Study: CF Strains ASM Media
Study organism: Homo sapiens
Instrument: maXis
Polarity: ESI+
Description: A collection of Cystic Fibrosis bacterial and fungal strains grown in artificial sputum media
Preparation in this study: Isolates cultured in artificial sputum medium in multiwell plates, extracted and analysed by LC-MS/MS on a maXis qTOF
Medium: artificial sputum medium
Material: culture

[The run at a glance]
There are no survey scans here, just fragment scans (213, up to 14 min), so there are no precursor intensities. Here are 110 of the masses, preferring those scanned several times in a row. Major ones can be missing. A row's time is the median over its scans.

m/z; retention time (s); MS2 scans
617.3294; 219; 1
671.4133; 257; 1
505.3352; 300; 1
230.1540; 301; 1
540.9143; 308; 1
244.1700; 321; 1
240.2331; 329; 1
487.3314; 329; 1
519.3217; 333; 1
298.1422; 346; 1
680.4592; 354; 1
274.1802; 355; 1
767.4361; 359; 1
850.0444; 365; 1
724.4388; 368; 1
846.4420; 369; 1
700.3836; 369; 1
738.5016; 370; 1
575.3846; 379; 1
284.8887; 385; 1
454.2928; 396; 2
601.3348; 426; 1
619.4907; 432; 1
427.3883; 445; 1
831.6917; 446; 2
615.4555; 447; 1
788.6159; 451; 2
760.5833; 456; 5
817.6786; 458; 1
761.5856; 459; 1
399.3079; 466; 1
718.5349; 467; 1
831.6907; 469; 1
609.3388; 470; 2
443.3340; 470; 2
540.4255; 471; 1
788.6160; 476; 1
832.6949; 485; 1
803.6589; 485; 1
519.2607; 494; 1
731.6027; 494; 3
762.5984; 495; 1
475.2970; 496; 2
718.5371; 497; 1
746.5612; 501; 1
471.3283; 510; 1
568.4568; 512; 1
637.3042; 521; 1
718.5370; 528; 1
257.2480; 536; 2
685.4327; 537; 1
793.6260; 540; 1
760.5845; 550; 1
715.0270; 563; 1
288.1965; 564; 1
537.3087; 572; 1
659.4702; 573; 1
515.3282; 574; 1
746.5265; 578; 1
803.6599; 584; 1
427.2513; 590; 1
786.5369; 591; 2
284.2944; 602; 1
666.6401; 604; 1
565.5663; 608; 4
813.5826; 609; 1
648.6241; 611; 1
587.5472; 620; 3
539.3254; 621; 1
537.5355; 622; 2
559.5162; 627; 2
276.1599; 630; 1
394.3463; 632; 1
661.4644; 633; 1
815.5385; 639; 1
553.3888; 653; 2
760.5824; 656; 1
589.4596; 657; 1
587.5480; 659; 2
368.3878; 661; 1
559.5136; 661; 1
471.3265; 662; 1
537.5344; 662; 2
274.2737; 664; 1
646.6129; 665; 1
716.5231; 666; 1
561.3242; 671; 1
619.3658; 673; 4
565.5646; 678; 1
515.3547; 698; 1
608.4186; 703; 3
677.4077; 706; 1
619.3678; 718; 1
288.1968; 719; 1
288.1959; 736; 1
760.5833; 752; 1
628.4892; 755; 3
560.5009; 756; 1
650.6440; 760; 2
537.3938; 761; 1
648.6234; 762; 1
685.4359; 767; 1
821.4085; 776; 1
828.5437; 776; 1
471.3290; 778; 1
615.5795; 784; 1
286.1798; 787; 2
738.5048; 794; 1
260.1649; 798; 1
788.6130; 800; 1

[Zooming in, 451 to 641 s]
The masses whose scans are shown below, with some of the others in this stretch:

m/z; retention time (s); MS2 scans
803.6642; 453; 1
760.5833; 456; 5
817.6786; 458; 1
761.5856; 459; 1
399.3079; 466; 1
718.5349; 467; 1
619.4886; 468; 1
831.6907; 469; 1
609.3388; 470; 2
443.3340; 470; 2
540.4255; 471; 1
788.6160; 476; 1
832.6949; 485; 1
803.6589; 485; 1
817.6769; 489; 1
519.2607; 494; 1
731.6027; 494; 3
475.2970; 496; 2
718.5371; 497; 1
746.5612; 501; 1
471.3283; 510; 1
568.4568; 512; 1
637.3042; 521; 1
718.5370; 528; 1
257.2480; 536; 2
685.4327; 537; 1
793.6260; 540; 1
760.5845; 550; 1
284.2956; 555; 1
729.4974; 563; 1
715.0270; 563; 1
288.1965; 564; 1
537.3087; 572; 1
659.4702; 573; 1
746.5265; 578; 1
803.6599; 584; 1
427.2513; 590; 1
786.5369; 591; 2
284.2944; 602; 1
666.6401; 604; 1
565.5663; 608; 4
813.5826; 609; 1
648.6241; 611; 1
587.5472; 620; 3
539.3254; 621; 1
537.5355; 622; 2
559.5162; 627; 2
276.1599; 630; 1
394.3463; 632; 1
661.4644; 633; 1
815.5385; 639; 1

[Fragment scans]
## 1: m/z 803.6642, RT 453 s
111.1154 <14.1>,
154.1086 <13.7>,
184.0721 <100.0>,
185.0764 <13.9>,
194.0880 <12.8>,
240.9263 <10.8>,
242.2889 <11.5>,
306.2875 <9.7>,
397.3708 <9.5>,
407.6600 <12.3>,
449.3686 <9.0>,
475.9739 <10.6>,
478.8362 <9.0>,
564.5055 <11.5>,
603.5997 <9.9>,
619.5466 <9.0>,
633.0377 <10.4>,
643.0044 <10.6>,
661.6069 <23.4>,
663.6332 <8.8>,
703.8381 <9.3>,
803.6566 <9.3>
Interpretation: Ion formula probably C45H92N2O7P+.
Peaks: 184.0721: C5H15NO4P+ | 803.6566: precursor

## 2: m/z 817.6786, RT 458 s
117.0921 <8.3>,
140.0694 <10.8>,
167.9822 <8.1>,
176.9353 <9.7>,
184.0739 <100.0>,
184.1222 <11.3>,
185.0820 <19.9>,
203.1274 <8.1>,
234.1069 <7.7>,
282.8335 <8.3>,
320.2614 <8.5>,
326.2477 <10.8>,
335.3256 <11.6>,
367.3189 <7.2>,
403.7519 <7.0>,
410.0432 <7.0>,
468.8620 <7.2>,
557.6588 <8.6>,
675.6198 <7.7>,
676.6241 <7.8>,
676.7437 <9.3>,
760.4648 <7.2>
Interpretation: Tentatively the lipid PC O-38:2 (C46H90NO7P, [M+NH4]+).
Peaks: 117.0921: C6H13O2+ | 140.0694: C7H10NO2+ | 184.0739: C5H15NO4P+ | 185.0820: C9H13O4+ | 203.1274: C10H19O4+ | 367.3189: C23H43O3+ | 676.6241: C43H82NO4+

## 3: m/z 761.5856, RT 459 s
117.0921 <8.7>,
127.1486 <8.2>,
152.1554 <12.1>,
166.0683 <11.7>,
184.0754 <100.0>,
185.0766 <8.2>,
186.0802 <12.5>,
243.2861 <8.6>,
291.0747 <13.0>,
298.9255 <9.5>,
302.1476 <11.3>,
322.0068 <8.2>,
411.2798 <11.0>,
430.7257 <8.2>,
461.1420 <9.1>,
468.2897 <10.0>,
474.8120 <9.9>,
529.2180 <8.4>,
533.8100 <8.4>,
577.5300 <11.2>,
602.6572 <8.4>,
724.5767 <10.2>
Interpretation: Small ions: 127.1486 C9H19+, 117.0921 C6H13O2+.

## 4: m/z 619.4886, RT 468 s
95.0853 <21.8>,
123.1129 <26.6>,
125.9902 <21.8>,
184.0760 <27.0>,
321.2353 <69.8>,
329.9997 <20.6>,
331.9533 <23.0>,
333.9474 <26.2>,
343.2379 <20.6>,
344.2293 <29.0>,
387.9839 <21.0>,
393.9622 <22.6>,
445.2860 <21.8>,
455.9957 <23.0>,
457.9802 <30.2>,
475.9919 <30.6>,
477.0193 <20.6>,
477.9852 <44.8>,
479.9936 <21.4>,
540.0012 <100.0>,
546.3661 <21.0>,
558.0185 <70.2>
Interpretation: Ion formula probably C36H68NaO6+. This scan alone may not settle the call. Some main peaks are unassigned, so the spectrum may be mixed.

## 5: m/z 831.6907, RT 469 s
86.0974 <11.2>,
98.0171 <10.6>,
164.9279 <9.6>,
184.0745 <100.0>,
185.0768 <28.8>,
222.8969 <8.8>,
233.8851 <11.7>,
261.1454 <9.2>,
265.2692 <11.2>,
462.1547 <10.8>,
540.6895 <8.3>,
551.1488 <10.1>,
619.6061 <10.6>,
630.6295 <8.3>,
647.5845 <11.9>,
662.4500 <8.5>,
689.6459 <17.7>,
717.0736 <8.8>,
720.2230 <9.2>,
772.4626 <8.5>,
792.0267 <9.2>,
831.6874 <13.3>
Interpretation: Ion formula probably C47H96N2O7P+. This scan alone may not settle the call.
Peaks: 86.0974: C5H12N+

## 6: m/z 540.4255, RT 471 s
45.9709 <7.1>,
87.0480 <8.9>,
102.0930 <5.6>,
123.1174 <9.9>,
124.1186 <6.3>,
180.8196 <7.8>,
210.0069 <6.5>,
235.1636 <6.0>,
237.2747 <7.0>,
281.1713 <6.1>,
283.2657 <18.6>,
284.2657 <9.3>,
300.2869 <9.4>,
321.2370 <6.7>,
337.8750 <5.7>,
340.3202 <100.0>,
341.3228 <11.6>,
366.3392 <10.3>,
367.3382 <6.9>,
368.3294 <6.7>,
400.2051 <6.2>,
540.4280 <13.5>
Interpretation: Ion formula probably C31H58NO6+.
Peaks: 123.1174: C9H15+ | 283.2657: C18H35O2+ | 340.3202: C21H42NO2+ | 366.3392: C23H44NO2+ | 540.4280: precursor

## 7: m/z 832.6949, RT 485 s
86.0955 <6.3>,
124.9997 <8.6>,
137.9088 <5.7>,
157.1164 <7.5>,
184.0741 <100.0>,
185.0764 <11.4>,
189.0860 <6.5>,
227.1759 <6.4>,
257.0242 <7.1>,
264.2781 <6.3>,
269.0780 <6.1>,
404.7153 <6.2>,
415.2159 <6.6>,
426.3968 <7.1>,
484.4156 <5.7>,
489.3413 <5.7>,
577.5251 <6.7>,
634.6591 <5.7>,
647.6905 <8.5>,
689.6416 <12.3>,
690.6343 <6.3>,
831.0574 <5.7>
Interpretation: Ion formula probably C47H96N2O7P+.

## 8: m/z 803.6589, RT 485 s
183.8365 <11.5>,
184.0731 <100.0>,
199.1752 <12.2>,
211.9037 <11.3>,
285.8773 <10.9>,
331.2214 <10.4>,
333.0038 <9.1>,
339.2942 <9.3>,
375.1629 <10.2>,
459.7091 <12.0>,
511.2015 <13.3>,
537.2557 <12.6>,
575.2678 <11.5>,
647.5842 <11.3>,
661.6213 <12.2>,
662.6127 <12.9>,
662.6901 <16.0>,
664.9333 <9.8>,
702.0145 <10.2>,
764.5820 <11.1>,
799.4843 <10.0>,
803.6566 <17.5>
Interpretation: Composition C45H92N2O7P+; not identified further. This scan alone may not settle the call.

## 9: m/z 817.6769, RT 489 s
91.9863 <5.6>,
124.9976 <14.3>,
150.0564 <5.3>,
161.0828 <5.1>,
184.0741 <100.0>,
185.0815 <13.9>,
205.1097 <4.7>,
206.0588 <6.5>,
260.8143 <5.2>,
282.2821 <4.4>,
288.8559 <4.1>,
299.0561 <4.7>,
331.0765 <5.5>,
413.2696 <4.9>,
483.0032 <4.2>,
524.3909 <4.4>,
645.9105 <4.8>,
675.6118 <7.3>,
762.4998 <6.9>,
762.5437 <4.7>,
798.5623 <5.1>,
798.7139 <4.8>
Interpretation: Ion formula probably C46H94N2O7P+.
Peaks: 124.9976: C4HN2O3+ | 184.0741: C5H15NO4P+ | 185.0815: C9H13O4+

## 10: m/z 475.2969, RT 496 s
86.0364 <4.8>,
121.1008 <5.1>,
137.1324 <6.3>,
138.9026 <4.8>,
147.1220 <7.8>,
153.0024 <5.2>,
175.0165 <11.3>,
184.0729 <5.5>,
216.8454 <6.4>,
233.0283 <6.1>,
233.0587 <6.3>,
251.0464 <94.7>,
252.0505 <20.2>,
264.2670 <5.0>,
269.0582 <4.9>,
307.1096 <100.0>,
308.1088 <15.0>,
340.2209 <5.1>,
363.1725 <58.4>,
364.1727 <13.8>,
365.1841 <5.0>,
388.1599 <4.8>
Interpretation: Tentatively bis(2,4-ditert-butylphenyl) hydrogen phosphate, CC(C)(C)c1ccc(OP(=O)(O)Oc2ccc(C(C)(C)C)cc2C(C)(C)C)c(C(C)(C)C)c1 (C28H43O4P, [M+H]+). Likely class: Organic phosphoric acids and derivatives.
Ranked candidates for C28H43O4P [M+H]+: bis(2,4-ditert-butylphenyl) hydrogen phosphate, CC(C)(C)c1ccc(OP(=O)(O)Oc2ccc(C(C)(C)C)cc2C(C)(C)C)c(C(C)(C)C)c1 (0.67) | something else (0.33)
Peaks: 121.1008: C9H13+ | 137.1324: C10H17+ | 251.0464: C12H12O4P+ | 307.1096: C16H20O4P+ | 363.1725: C20H28O4P+

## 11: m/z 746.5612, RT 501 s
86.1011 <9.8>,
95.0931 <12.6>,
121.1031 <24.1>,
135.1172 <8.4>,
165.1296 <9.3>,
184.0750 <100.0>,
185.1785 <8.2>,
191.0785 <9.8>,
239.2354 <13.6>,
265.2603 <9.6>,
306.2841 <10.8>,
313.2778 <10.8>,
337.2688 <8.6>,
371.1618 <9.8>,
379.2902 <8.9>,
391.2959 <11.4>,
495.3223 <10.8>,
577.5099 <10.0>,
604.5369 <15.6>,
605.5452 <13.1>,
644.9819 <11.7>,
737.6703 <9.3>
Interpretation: Precursor loses C2H8NO4P to 605.5452. Small ions: 135.1172 C10H15+.

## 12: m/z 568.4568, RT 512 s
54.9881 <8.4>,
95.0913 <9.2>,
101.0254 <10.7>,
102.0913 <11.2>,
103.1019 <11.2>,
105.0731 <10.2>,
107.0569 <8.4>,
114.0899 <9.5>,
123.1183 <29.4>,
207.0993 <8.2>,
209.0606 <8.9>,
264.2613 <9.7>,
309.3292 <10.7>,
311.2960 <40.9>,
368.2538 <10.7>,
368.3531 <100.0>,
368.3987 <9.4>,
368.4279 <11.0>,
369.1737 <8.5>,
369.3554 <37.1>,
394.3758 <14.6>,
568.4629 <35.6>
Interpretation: Ion formula probably C33H62NO6+. This scan alone may not settle the call.
Peaks: 102.0913: C5H12NO+ | 311.2960: C20H39O2+ | 368.3531: C23H46NO2+ | 368.4279: C25H54N+ | 568.4629: precursor

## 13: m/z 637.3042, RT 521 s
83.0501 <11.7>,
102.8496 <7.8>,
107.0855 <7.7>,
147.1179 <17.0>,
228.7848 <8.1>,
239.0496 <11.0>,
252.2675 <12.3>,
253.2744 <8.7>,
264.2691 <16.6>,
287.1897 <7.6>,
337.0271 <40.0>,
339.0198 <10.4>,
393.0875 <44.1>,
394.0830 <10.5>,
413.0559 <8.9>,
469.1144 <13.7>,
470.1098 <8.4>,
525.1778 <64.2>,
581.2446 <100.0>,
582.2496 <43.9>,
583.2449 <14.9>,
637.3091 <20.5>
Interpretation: Ion formula probably C33H51O8P2+.
Ranked candidates for C33H50O8P2 [M+H]+: CC(C)(C)c1ccc(OP2(=O)OCC3(CO2)COP(=O)(Oc2ccc(C(C)(C)C)cc2C(C)(C)C)OC3)c(C(C)(C)C)c1 (0.47) | something else (0.53)
Peaks: 83.0501: C5H7O+ | 107.0855: C8H11+ | 147.1179: C11H15+ | 287.1897: C12H33O3P2+ | 393.0875: C15H23O8P2+ | 413.0559: C17H19O8P2+ | 469.1144: C21H27O8P2+ | 525.1778: C25H35O8P2+ | 581.2446: C29H43O8P2+ (C4H8 lost) | 637.3091: precursor

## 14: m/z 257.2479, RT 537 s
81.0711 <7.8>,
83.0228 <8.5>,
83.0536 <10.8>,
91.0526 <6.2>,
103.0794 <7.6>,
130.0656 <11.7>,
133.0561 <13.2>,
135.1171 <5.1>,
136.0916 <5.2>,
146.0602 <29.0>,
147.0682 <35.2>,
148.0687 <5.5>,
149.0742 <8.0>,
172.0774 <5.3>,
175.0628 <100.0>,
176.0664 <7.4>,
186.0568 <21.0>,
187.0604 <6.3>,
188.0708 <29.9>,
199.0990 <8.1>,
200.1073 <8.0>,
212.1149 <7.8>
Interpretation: Ion formula probably C16H33O2+. This scan alone may not settle the call. Some main peaks are unassigned, so the spectrum may be mixed.

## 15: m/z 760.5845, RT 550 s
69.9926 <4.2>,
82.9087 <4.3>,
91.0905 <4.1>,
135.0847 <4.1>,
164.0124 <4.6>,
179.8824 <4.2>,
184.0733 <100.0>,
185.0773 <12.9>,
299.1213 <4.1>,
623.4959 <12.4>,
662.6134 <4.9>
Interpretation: Likely the lipid PC 34:1 (C42H82NO8P, [M+H]+).
Peaks: 69.9926: C2NO2+ | 184.0733: C5H15NO4P+ | 623.4959: C34H72O7P+ | 662.6134: C42H80NO4+ (H3PO4 lost)

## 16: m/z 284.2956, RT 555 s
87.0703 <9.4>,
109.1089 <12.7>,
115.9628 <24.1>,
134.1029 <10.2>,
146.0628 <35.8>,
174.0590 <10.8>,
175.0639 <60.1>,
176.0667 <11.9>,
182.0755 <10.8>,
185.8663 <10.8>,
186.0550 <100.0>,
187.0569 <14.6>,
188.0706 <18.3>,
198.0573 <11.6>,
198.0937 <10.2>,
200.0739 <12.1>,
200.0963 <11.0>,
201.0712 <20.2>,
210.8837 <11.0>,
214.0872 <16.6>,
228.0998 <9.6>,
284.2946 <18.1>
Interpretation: Ion formula probably C18H38NO+. Some main peaks are unassigned, so the spectrum may be mixed.

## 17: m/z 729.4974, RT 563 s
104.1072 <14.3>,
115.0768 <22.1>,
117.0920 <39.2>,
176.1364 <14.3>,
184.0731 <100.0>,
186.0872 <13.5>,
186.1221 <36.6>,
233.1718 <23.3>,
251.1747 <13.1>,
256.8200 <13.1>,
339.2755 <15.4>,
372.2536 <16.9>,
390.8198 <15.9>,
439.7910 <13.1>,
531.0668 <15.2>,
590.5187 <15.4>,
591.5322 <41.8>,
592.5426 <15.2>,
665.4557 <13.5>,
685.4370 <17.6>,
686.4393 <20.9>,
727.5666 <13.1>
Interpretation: Small ions: 117.0920 C6H13O2+, 115.0768 C6H11O2+, 104.1072 C5H14NO+.

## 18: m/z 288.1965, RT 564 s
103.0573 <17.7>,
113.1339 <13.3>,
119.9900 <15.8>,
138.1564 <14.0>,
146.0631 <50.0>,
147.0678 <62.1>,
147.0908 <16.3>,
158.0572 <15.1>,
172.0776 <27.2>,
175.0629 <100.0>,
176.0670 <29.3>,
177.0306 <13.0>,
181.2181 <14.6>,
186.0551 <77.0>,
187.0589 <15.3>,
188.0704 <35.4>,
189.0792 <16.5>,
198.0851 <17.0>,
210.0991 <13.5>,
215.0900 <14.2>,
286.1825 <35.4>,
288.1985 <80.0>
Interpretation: Composition C18H26NO2+; not identified further. This scan alone may not settle the call. Some main peaks are unassigned, so the spectrum may be mixed.

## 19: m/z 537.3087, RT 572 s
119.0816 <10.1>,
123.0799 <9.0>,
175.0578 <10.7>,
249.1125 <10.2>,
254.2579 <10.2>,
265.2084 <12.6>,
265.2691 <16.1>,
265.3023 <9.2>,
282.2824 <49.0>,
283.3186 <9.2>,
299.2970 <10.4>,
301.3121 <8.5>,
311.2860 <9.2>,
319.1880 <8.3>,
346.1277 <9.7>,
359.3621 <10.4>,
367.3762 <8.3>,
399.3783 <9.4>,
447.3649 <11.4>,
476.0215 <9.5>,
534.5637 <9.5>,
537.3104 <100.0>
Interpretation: Ion formula probably C33H42N2NaO3+. Another ion of the same compound would help confirm this.

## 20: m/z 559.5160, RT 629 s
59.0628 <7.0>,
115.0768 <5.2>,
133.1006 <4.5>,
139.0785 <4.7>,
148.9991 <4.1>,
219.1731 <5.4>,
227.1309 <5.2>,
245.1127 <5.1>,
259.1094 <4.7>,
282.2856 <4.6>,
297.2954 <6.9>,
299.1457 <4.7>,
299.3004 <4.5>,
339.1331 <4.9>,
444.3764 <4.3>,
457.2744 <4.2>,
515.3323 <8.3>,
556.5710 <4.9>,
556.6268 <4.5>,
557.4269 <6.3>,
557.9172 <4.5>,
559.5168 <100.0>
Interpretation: Ion formula probably C34H68N2NaO2+. Another ion of the same compound would help confirm this.

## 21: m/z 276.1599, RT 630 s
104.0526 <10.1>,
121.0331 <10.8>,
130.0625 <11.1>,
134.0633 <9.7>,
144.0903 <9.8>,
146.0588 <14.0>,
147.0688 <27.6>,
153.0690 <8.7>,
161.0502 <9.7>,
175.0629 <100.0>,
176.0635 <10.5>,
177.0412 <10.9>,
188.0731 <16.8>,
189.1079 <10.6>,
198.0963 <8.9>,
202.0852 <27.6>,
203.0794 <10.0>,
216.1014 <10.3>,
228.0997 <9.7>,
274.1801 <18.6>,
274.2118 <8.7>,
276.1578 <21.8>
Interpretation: Ion C16H22NO3+, likely [M+H]+ of C16H21NO3; structure open.
Ranked candidates for C16H21NO3 [M+H]+: 3-hydroxy-2-(7-hydroxyheptyl)-1H-quinolin-4-one, OCCCCCCCc1nc2ccccc2c(O)c1O (in silico) (0.11) | something else (0.89)
Peaks: 146.0588: C9H8NO+ | 202.0852: C12H12NO2+ (C4H10O lost) | 216.1014: C13H14NO2+ (C3H8O lost) | 276.1578: precursor

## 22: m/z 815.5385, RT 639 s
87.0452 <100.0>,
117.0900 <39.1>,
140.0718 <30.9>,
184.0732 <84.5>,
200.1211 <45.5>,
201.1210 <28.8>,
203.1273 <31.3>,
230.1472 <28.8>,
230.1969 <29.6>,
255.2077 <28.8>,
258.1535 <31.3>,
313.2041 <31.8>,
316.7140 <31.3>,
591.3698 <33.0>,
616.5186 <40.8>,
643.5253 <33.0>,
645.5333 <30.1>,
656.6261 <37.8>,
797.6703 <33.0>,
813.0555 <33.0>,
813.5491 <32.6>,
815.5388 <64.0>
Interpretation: Small ions: 140.0718 C7H10NO2+, 87.0452 C4H7O2+.

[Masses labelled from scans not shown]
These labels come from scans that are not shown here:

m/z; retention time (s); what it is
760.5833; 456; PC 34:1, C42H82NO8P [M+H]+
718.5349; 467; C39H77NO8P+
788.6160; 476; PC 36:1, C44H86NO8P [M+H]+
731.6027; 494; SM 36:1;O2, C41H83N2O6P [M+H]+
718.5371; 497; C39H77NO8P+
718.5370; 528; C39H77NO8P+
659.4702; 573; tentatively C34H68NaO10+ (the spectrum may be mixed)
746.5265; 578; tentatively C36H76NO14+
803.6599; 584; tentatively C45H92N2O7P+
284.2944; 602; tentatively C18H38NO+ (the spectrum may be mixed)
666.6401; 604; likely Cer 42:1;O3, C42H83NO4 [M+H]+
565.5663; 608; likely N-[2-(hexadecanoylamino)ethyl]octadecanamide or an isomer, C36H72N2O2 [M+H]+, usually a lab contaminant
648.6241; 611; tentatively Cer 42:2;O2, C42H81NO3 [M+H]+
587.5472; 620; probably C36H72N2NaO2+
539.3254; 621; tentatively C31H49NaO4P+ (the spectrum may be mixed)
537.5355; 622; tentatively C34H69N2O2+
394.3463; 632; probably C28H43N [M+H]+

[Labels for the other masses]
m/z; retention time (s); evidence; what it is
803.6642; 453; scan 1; tentatively C45H92N2O7P+
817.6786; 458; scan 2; tentatively PC O-38:2, C46H90NO7P [M+NH4]+
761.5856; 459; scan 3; unknown
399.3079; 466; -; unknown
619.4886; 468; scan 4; tentatively C36H68NaO6+ (the spectrum may be mixed)
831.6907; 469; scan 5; tentatively C47H96N2O7P+
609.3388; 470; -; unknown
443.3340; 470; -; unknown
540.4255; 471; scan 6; tentatively C31H58NO6+
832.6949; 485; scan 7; perhaps an isotope peak of C47H96N2O7P+
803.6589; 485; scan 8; probably C45H92N2O7P+
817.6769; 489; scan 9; tentatively C46H94N2O7P+
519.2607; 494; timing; probably [M+2Na-H]+ of the molecule that gives 475.2970 (C28H43O4P), usually a lab contaminant
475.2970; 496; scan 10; tentatively bis(2,4-ditert-butylphenyl) hydrogen phosphate, C28H43O4P [M+H]+, usually a lab contaminant
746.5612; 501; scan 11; unknown
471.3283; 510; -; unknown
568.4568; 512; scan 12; tentatively C33H62NO6+
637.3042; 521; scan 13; tentatively C33H51O8P2+
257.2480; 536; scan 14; tentatively C16H33O2+ (the spectrum may be mixed)
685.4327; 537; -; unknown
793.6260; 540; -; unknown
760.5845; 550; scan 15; likely PC 34:1, C42H82NO8P [M+H]+
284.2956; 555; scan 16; tentatively C18H38NO+ (the spectrum may be mixed)
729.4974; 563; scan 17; unknown
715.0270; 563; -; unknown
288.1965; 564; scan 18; probably C18H26NO2+ (the spectrum may be mixed)
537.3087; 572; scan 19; tentatively C33H42N2NaO3+
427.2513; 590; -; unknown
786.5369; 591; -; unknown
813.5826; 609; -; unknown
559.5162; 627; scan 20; tentatively C34H68N2NaO2+
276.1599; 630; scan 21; probably C16H21NO3 [M+H]+
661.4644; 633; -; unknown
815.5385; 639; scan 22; unknown

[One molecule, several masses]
- At 496 s, 2 masses probably come from one molecule, tentatively bis(2,4-ditert-butylphenyl) hydrogen phosphate (C28H43O4P), usually a lab contaminant: 475.2970 [M+H]+ and 519.2607 [M+2Na-H]+.